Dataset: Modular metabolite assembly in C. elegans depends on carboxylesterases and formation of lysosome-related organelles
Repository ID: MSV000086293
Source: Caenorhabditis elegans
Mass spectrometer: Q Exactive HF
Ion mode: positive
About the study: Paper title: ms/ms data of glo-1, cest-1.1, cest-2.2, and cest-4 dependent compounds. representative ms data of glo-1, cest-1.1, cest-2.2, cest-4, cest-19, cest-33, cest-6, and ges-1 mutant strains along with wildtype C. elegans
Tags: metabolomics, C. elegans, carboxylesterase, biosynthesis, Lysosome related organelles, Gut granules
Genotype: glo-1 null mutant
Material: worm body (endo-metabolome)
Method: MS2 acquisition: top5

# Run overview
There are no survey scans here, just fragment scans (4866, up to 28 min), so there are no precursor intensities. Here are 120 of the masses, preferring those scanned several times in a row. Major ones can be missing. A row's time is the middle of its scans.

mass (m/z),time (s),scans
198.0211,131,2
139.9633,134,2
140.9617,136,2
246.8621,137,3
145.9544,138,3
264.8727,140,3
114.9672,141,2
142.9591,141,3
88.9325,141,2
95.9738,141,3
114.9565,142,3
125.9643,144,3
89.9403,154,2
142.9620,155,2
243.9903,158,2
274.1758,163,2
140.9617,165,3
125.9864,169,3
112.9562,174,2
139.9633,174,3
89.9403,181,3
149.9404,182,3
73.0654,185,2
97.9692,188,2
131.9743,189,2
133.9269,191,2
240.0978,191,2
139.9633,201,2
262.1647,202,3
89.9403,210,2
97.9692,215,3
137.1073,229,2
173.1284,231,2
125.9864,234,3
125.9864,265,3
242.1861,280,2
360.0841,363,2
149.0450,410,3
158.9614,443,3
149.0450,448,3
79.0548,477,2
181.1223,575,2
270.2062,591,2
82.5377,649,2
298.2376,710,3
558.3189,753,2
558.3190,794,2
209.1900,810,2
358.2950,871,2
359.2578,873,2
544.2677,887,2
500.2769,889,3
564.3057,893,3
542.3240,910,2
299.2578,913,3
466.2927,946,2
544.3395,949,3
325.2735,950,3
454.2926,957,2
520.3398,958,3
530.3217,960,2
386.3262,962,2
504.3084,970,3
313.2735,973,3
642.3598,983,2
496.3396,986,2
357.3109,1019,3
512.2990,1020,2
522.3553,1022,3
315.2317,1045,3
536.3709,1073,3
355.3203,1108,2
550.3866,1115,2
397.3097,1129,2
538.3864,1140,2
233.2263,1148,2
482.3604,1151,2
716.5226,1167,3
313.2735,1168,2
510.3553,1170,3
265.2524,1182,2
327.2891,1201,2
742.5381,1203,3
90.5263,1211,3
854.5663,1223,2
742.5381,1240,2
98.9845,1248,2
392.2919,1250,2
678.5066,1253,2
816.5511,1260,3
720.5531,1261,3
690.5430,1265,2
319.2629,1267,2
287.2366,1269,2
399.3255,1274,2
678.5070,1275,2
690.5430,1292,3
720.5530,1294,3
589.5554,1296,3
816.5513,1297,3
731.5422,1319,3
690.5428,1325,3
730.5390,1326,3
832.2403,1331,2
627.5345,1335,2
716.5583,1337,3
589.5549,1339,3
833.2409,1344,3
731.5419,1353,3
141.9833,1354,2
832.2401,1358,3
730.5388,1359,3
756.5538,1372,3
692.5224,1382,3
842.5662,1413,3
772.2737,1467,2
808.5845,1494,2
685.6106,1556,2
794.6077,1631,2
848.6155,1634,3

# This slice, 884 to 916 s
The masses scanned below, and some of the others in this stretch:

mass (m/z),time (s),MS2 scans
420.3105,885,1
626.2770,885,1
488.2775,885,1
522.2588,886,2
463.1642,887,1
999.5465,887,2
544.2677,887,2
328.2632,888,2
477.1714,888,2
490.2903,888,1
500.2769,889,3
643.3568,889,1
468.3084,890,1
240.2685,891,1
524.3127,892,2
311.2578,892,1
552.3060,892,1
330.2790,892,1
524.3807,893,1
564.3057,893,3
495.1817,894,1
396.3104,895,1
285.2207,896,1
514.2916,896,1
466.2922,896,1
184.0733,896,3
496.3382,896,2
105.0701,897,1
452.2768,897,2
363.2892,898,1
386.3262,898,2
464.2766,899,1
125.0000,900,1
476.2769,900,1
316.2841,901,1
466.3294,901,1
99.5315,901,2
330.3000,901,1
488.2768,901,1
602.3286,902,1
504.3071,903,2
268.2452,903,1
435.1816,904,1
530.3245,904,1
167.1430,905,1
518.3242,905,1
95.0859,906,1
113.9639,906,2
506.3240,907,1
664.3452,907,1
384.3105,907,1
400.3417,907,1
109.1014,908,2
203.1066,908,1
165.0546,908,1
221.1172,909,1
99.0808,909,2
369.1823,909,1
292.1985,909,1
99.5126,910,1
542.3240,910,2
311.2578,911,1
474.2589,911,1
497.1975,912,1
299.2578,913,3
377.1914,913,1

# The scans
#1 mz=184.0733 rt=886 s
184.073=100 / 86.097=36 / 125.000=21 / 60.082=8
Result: Composition C5H15NO4P+; not identified further.
Peaks:
- 184.073 C5H15NO4P+ (precursor)
- 125.000 C2H6O4P+ (C3H9N lost)
- 86.097 C5H12N+ (H3PO4 lost)
- 60.082 C3H10N+

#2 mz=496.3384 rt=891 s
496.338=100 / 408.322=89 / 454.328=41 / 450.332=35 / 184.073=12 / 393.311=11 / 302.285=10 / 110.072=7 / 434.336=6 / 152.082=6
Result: Tentative composition C26H46N3O6+. This scan alone may not settle the call.

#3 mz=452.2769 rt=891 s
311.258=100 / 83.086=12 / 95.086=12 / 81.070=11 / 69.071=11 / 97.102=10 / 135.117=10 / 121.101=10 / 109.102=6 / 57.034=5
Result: lysophosphatidylethanolamine; LPE 16:1; C21H42NO7P; [M+H]+. The chain is known only by its carbons and double bonds.
Peaks:
- 135.117 C10H15+
- 121.101 C9H13+
- 109.102 C8H13+
- 97.102 C7H13+
- 95.086 C7H11+
- 83.086 C6H11+
- 81.070 C6H9+
- 69.071 C5H9+
- 57.034 C3H5O+

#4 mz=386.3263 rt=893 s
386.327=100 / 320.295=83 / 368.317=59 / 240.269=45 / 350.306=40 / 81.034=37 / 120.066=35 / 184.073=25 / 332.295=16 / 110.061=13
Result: Composition C22H44NO4+; not identified further.
Peaks:
- 386.327 C22H44NO4+ (precursor)
- 368.317 C22H42NO3+ (H2O lost)
- 350.306 C22H40NO2+ (2 H2O lost)
- 320.295 C21H38NO+
- 240.269 C16H34N+
- 120.066 C4H10NO3+
- 110.061 C6H8NO+
- 81.034 C5H5O+

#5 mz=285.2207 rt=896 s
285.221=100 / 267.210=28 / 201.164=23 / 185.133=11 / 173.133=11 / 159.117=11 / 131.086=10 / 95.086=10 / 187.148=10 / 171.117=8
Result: Composition C20H29O+; not identified further. Likely class: Fatty Acyls.
Peaks:
- 285.221 C20H29O+ (precursor)
- 201.164 C15H21+ (C5H8O lost)
- 187.148 C14H19+ (C6H10O lost)
- 185.133 C14H17+
- 173.133 C13H17+
- 171.117 C13H15+
- 159.117 C12H15+
- 131.086 C10H11+
- 95.086 C7H11+

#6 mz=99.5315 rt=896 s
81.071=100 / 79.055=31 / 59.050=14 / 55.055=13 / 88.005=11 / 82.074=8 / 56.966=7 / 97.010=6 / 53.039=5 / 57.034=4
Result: No annotation.

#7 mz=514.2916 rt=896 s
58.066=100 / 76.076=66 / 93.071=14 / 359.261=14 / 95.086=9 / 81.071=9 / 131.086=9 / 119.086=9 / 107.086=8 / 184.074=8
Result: By mass alone: 131.086 C10H11+, 119.086 C9H11+, 107.086 C8H11+, 95.086 C7H11+, 93.071 C7H9+, 76.076 C3H10NO+, 58.066 C3H8N+. Candidate ion formulas, none certain: C24H46NNaO7P+ 0.19; C26H45NO7P+ 0.19.

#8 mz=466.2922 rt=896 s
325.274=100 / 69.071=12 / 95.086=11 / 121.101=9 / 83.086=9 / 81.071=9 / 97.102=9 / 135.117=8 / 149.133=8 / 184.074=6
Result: Composition C22H45NO7P+; not identified further. Likely class: Glycerophospholipids.
Peaks:
- 325.274 C20H37O3+
- 184.074 C5H15NO4P+
- 149.133 C11H17+
- 135.117 C10H15+
- 121.101 C9H13+
- 97.102 C7H13+
- 95.086 C7H11+
- 83.086 C6H11+
- 81.071 C6H9+
- 69.071 C5H9+

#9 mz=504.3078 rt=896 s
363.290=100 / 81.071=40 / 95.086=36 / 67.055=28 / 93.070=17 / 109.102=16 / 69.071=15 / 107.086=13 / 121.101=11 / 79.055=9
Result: Composition C25H47NO7P+; not identified further.
Peaks:
- 121.101 C9H13+
- 109.102 C8H13+
- 107.086 C8H11+
- 95.086 C7H11+
- 93.070 C7H9+
- 81.071 C6H9+
- 79.055 C6H7+
- 69.071 C5H9+
- 67.055 C5H7+

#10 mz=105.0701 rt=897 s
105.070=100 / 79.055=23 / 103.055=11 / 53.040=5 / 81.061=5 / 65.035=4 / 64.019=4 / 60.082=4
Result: Composition C8H9+; not identified further.
Peaks:
- 105.070 C8H9+ (precursor)
- 79.055 C6H7+ (C2H2 lost)
- 53.040 C4H5+ (C4H4 lost)

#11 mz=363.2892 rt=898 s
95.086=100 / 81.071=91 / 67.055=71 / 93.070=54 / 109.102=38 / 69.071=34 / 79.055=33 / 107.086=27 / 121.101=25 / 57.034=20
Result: Likely formula C23H40O4 ([M+H-H2O]+, ion C23H39O3+).
Peaks:
- 121.101 C9H13+
- 109.102 C8H13+
- 107.086 C8H11+
- 95.086 C7H11+
- 93.070 C7H9+
- 81.071 C6H9+
- 79.055 C6H7+
- 69.071 C5H9+
- 67.055 C5H7+
- 57.034 C3H5O+

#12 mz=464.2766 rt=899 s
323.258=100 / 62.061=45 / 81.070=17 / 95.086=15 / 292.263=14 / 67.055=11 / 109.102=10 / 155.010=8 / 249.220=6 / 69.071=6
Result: Composition C22H43NO7P+; not identified further.

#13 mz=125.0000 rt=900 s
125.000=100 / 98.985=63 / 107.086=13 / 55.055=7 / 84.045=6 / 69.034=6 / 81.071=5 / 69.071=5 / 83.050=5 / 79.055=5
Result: Composition C2H6O4P+; not identified further. Possibly formed in the source.
Peaks:
- 125.000 C2H6O4P+ (precursor)
- 98.985 H4O4P+ (C2H2 lost)

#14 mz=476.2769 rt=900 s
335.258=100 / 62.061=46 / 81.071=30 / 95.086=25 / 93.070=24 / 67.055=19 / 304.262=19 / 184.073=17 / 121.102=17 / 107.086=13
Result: Composition C23H43NO7P+; not identified further. Likely class: Glycerophospholipids.
Peaks:
- 184.073 C5H15NO4P+
- 121.102 C9H13+
- 107.086 C8H11+
- 95.086 C7H11+
- 93.070 C7H9+
- 81.071 C6H9+
- 67.055 C5H7+
- 62.061 C2H8NO+

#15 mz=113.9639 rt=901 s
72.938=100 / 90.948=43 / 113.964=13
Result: Likely iron adduct ion: FeC2H4NO+.

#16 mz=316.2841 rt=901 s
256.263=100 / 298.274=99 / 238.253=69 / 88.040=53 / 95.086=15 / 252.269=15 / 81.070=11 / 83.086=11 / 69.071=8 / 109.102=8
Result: Composition C18H38NO3+; not identified further.

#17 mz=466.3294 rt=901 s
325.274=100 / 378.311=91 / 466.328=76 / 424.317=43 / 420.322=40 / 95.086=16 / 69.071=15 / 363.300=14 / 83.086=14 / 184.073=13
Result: By mass alone: 95.086 C7H11+, 83.086 C6H11+, 69.071 C5H9+.

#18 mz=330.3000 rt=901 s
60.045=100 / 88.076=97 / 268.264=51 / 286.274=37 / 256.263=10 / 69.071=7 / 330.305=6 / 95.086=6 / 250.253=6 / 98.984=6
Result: Composition C19H40NO3+; not identified further.
Peaks:
- 330.305 C19H40NO3+ (precursor)
- 286.274 C17H36NO2+ (C2H4O lost)
- 268.264 C17H34NO+ (C2H6O2 lost)
- 95.086 C7H11+
- 88.076 C4H10NO+
- 69.071 C5H9+
- 60.045 C2H6NO+

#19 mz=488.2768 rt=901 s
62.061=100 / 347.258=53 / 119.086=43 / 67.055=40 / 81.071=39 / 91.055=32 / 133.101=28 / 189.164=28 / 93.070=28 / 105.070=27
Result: Composition C24H43NO7P+; not identified further. Likely class: Glycerophospholipids.
Peaks:
- 189.164 C14H21+
- 133.101 C10H13+
- 119.086 C9H11+
- 105.070 C8H9+
- 93.070 C7H9+
- 91.055 C7H7+
- 81.071 C6H9+
- 67.055 C5H7+
- 62.061 C2H8NO+

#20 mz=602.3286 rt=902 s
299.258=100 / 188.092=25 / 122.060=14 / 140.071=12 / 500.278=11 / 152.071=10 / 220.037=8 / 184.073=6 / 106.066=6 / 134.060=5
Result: By mass alone: 152.071 C8H10NO2+, 134.060 C8H8NO+, 122.060 C7H8NO+, 106.066 C7H8N+.

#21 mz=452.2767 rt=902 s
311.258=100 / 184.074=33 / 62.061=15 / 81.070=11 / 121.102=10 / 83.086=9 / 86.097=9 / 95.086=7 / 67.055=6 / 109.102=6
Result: Composition C21H43NO7P+; not identified further. Likely class: Glycerophospholipids.
Peaks:
- 311.258 C19H35O3+
- 184.074 C5H15NO4P+
- 121.102 C9H13+
- 109.102 C8H13+
- 95.086 C7H11+
- 86.097 C5H12N+
- 83.086 C6H11+
- 81.070 C6H9+
- 67.055 C5H7+
- 62.061 C2H8NO+

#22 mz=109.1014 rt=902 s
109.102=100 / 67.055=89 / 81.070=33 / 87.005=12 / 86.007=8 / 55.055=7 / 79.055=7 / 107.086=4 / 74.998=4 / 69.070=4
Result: Composition C8H13+; not identified further.
Peaks:
- 109.102 C8H13+ (precursor)
- 81.070 C6H9+ (C2H4 lost)
- 79.055 C6H7+ (C2H6 lost)
- 69.070 C5H9+ (C3H4 lost)
- 67.055 C5H7+ (C3H6 lost)
- 55.055 C4H7+ (C4H6 lost)

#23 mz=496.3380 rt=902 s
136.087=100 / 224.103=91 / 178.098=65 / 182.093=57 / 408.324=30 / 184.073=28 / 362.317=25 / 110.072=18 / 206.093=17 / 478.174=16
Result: Tentative composition C26H46N3O6+.
Peaks:
- 408.324 C23H42N3O3+ (C3H4O3 lost)
- 362.317 C22H40N3O+
- 224.103 C10H14N3O3+
- 206.093 C10H12N3O2+
- 182.093 C8H12N3O2+
- 178.098 C9H12N3O+
- 136.087 C7H10N3+
- 110.072 C5H8N3+

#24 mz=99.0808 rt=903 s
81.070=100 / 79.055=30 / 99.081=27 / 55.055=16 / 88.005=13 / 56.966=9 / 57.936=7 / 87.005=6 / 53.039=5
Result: Likely formula C6H10O ([M+H]+, ion C6H11O+).
Peaks:
- 99.081 C6H11O+ (precursor)
- 81.070 C6H9+ (H2O lost)
- 55.055 C4H7+ (C2H4O lost)
- 53.039 C4H5+ (C2H6O lost)
Chance of each structure for C6H10O [M+H]+:
- Cyclohexanone, O=C1CCCCC1, p=0.10
- something else, p=0.90

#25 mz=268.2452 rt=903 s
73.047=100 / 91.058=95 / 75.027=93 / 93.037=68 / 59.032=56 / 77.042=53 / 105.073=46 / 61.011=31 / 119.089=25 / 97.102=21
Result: Not annotated.

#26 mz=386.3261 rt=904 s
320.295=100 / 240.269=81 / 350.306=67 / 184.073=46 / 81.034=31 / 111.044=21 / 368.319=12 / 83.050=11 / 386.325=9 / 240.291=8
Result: Mass differences fit 2 H2O to 350.306, C6H10O4 to 240.269. By mass alone: 111.044 C6H7O2+, 83.050 C5H7O+, 81.034 C5H5O+.

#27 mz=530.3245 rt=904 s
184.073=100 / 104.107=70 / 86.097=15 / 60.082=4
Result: Fragments are those of a lysophosphatidylcholine. Mass fits LPC 19:4, C27H48NO7P, as [M+H]+. The chain is known only by its carbons and double bonds.
Peaks:
- 184.073 C5H15NO4P+
- 104.107 C5H14NO+
- 86.097 C5H12N+
- 60.082 C3H10N+

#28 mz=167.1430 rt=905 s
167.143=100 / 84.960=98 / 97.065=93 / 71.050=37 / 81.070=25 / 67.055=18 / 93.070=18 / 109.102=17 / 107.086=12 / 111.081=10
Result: Likely formula C11H18O ([M+H]+, ion C11H19O+).
Peaks:
- 167.143 C11H19O+ (precursor)
- 111.081 C7H11O+ (C4H8 lost)
- 109.102 C8H13+ (C3H6O lost)
- 107.086 C8H11+ (C3H8O lost)
- 97.065 C6H9O+ (C5H10 lost)
- 93.070 C7H9+ (C4H10O lost)
- 81.070 C6H9+ (C5H10O lost)
- 71.050 C4H7O+ (C7H12 lost)
- 67.055 C5H7+
Chance of each structure for C11H18O [M+H]+:
- undeca-3,5-dien-2-one, CCCCCC=CC=CC(C)=O, p=0.13
- undeca-1,3,5-trien-1-ol, CCCCCC=CC=CC=CO, p=0.07
- something else, p=0.80

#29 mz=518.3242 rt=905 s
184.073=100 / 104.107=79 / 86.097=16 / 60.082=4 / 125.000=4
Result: Level 3: LPC 18:3 | C26H48NO7P | [M+H]+. The chain is known only by its carbons and double bonds.
Peaks:
- 184.073 C5H15NO4P+
- 125.000 C2H6O4P+
- 104.107 C5H14NO+
- 86.097 C5H12N+
- 60.082 C3H10N+

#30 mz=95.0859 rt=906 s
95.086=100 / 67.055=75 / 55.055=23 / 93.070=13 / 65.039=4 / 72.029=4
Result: Composition C7H11+; not identified further. Possibly formed in the source.
Peaks:
- 95.086 C7H11+ (precursor)
- 67.055 C5H7+ (C2H4 lost)
- 65.039 C5H5+ (C2H6 lost)
- 55.055 C4H7+ (C3H4 lost)

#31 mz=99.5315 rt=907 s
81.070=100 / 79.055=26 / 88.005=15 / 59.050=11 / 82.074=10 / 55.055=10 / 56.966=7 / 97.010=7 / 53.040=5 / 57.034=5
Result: No annotation.

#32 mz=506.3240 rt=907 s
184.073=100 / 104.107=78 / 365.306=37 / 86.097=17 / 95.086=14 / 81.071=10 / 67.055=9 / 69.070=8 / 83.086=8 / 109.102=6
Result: Composition C25H49NO7P+; not identified further. Likely class: Glycerophospholipids.
Peaks:
- 365.306 C23H41O3+
- 184.073 C5H15NO4P+
- 109.102 C8H13+
- 104.107 C5H14NO+
- 95.086 C7H11+
- 86.097 C5H12N+
- 83.086 C6H11+
- 81.071 C6H9+
- 69.070 C5H9+
- 67.055 C5H7+

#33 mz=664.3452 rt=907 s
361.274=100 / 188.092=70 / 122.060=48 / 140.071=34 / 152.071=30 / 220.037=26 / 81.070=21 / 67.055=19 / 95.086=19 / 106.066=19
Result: Likely formula C31H54NO12P ([M+H]+, ion C31H55NO12P+).
Peaks:
- 361.274 C23H37O3+
- 220.037 C7H11NO5P+
- 188.092 C8H14NO4+
- 152.071 C8H10NO2+
- 140.071 C7H10NO2+
- 122.060 C7H8NO+
- 106.066 C7H8N+
- 95.086 C7H11+
- 81.070 C6H9+
- 67.055 C5H7+
Chance of each structure for C31H54NO12P [M+H]+:
- CCCCCC=CCC=CCC=CCC=CCCCC(=O)OC(CO)COP(=O)(O)OCCNCC1(O)OCC(O)C(O)C1O (in silico), p=0.14
- CCCCCC=CCC=CCC=CCC=CCCCC(=O)OCC(O)COP(=O)(O)OCCNCC1(O)OCC(O)C(O)C1O (in silico), p=0.08
- something else, p=0.78

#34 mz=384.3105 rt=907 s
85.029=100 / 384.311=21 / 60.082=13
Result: Level 3: CAR 15:1 | C22H41NO4 | [M+H]+.
Peaks:
- 384.311 C22H42NO4+ (precursor)
- 85.029 C4H5O2+
- 60.082 C3H10N+

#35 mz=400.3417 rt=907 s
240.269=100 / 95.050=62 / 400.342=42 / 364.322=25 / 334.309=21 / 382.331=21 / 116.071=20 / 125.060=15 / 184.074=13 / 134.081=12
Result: Composition C23H46NO4+; not identified further. Likely class: Organooxygen compounds.
Peaks:
- 400.342 C23H46NO4+ (precursor)
- 364.322 C23H42NO2+ (2 H2O lost)
- 240.269 C16H34N+
- 134.081 C5H12NO3+
- 125.060 C7H9O2+
- 116.071 C5H10NO2+
- 95.050 C6H7O+

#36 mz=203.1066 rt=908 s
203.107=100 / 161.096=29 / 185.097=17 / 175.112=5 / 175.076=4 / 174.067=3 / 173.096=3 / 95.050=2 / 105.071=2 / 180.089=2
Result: Composition C13H15O2+; not identified further.
Peaks:
- 203.107 C13H15O2+ (precursor)
- 185.097 C13H13O+ (H2O lost)
- 175.112 C12H15O+ (CO lost)
- 175.076 C11H11O2+ (C2H4 lost)
- 161.096 C11H13O+ (C2H2O lost)
- 105.071 C8H9+ (C5H6O2 lost)
- 95.050 C6H7O+

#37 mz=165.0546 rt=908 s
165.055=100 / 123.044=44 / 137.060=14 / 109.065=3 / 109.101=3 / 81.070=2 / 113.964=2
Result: Composition C9H9O3+; not identified further.
Peaks:
- 165.055 C9H9O3+ (precursor)
- 137.060 C8H9O2+ (CO lost)
- 123.044 C7H7O2+ (C2H2O lost)
- 109.065 C7H9O+ (C2O2 lost)
- 81.070 C6H9+ (C3O3 lost)

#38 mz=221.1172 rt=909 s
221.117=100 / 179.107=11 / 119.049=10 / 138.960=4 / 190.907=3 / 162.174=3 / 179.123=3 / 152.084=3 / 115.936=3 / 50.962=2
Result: Composition C13H17O3+; not identified further.
Peaks:
- 221.117 C13H17O3+ (precursor)
- 179.107 C11H15O2+ (C2H2O lost)
- 152.084 C9H12O2+•
- 119.049 C8H7O+

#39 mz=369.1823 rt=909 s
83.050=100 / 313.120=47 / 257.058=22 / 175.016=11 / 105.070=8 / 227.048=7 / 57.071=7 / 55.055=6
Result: Tentative composition C19H30O5P+.
Peaks:
- 257.058 C11H14O5P+
- 227.048 C10H12O4P+
- 175.016 C6H8O4P+
- 105.070 C8H9+
- 83.050 C5H7O+
- 57.071 C4H9+
- 55.055 C4H7+
Chance of each structure for C19H29O5P [M+H]+:
- CC(C)(C)c1ccc(OP2(=O)OCC3(COC3)CO2)c(C(C)(C)C)c1 (in silico), p=0.14
- something else, p=0.86

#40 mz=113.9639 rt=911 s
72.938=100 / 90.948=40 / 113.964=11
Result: Likely iron adduct ion: FeC2H4NO+.

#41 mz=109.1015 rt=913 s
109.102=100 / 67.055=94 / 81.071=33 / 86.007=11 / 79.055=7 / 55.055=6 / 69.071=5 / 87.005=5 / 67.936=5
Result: Composition C8H13+; not identified further.
Peaks:
- 109.102 C8H13+ (precursor)
- 81.071 C6H9+ (C2H4 lost)
- 79.055 C6H7+ (C2H6 lost)
- 69.071 C5H9+ (C3H4 lost)
- 67.055 C5H7+ (C3H6 lost)
- 55.055 C4H7+ (C4H6 lost)

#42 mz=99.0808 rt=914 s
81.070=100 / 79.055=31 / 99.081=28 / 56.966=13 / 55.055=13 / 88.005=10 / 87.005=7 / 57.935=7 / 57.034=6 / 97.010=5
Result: Likely formula C6H10O ([M+H]+, ion C6H11O+).
Peaks:
- 99.081 C6H11O+ (precursor)
- 81.070 C6H9+ (H2O lost)
- 57.034 C3H5O+ (C3H6 lost)
- 55.055 C4H7+ (C2H4O lost)
Chance of each structure for C6H10O [M+H]+:
- Cyclohexanone, O=C1CCCCC1, p=0.10
- something else, p=0.90

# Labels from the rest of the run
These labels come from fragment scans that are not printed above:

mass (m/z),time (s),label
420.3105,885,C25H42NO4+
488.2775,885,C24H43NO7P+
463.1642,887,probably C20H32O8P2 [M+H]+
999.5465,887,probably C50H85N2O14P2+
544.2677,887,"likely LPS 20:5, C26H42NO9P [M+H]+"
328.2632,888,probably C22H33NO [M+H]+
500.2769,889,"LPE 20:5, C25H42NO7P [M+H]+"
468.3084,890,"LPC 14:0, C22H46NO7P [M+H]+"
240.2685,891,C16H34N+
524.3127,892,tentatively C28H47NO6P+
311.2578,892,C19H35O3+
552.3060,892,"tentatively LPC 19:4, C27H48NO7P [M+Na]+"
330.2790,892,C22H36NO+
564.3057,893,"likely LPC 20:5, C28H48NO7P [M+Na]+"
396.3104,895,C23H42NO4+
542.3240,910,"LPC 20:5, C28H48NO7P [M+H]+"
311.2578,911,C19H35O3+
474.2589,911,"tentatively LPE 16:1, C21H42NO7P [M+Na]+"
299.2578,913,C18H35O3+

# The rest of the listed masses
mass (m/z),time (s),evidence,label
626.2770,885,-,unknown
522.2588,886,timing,probably [M+Na]+ of the molecule that gives 500.2769 (LPE 20:5)
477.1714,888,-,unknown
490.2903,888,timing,probably [M+Na]+ of the molecule that gives 468.3084 (LPC 14:0)
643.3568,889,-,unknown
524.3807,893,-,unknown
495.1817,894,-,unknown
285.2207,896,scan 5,C20H29O+
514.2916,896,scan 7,unknown
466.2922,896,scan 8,C22H45NO7P+
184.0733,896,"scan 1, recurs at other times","C5H15NO4P+ (perhaps background, or a peak's tail)"
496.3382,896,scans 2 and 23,tentatively C26H46N3O6+
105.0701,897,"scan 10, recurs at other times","C8H9+ (perhaps background, or a peak's tail)"
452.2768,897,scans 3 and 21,"LPE 16:1, C21H42NO7P [M+H]+"
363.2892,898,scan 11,probably C23H40O4 [M+H-H2O]+
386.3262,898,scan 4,C22H44NO4+
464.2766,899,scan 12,probably C22H43NO7P+
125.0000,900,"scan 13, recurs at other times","probably C2H6O4P+ (perhaps background, or a peak's tail)"
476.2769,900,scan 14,C23H43NO7P+
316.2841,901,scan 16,probably C18H38NO3+
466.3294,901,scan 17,unknown
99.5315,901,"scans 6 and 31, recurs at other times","unknown (perhaps background, or a peak's tail)"
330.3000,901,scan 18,C19H40NO3+
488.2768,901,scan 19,C24H43NO7P+
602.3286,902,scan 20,unknown
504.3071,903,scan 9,C25H47NO7P+
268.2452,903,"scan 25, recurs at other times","unknown (perhaps background, or a peak's tail)"
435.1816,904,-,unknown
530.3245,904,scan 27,"LPC 19:4, C27H48NO7P [M+H]+"
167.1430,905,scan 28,probably C11H18O [M+H]+
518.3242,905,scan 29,"LPC 18:3, C26H48NO7P [M+H]+"
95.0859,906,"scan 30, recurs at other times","C7H11+ (perhaps background, or a peak's tail)"
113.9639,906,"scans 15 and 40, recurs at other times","probably an iron adduct ion (perhaps background, or a peak's tail)"
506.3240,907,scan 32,C25H49NO7P+
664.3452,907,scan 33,probably C31H54NO12P [M+H]+
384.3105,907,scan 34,"CAR 15:1, C22H41NO4 [M+H]+"
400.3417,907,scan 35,C23H46NO4+
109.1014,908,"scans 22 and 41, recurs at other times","C8H13+ (perhaps background, or a peak's tail)"
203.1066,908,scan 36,C13H15O2+
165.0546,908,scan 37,C9H9O3+
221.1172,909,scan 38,C13H17O3+
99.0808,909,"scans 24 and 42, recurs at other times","probably C6H10O [M+H]+ (perhaps background, or a peak's tail)"
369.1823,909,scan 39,tentatively C19H30O5P+
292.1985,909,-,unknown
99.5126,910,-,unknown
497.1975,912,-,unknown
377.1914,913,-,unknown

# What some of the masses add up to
- At 889 s, 2 masses probably come from one molecule, LPE 20:5 (C25H42NO7P): 500.2769 [M+H]+ and 522.2588 [M+Na]+.
- At 890 s, 2 masses probably come from one molecule, LPC 14:0 (C22H46NO7P): 468.3084 [M+H]+ and 490.2903 [M+Na]+.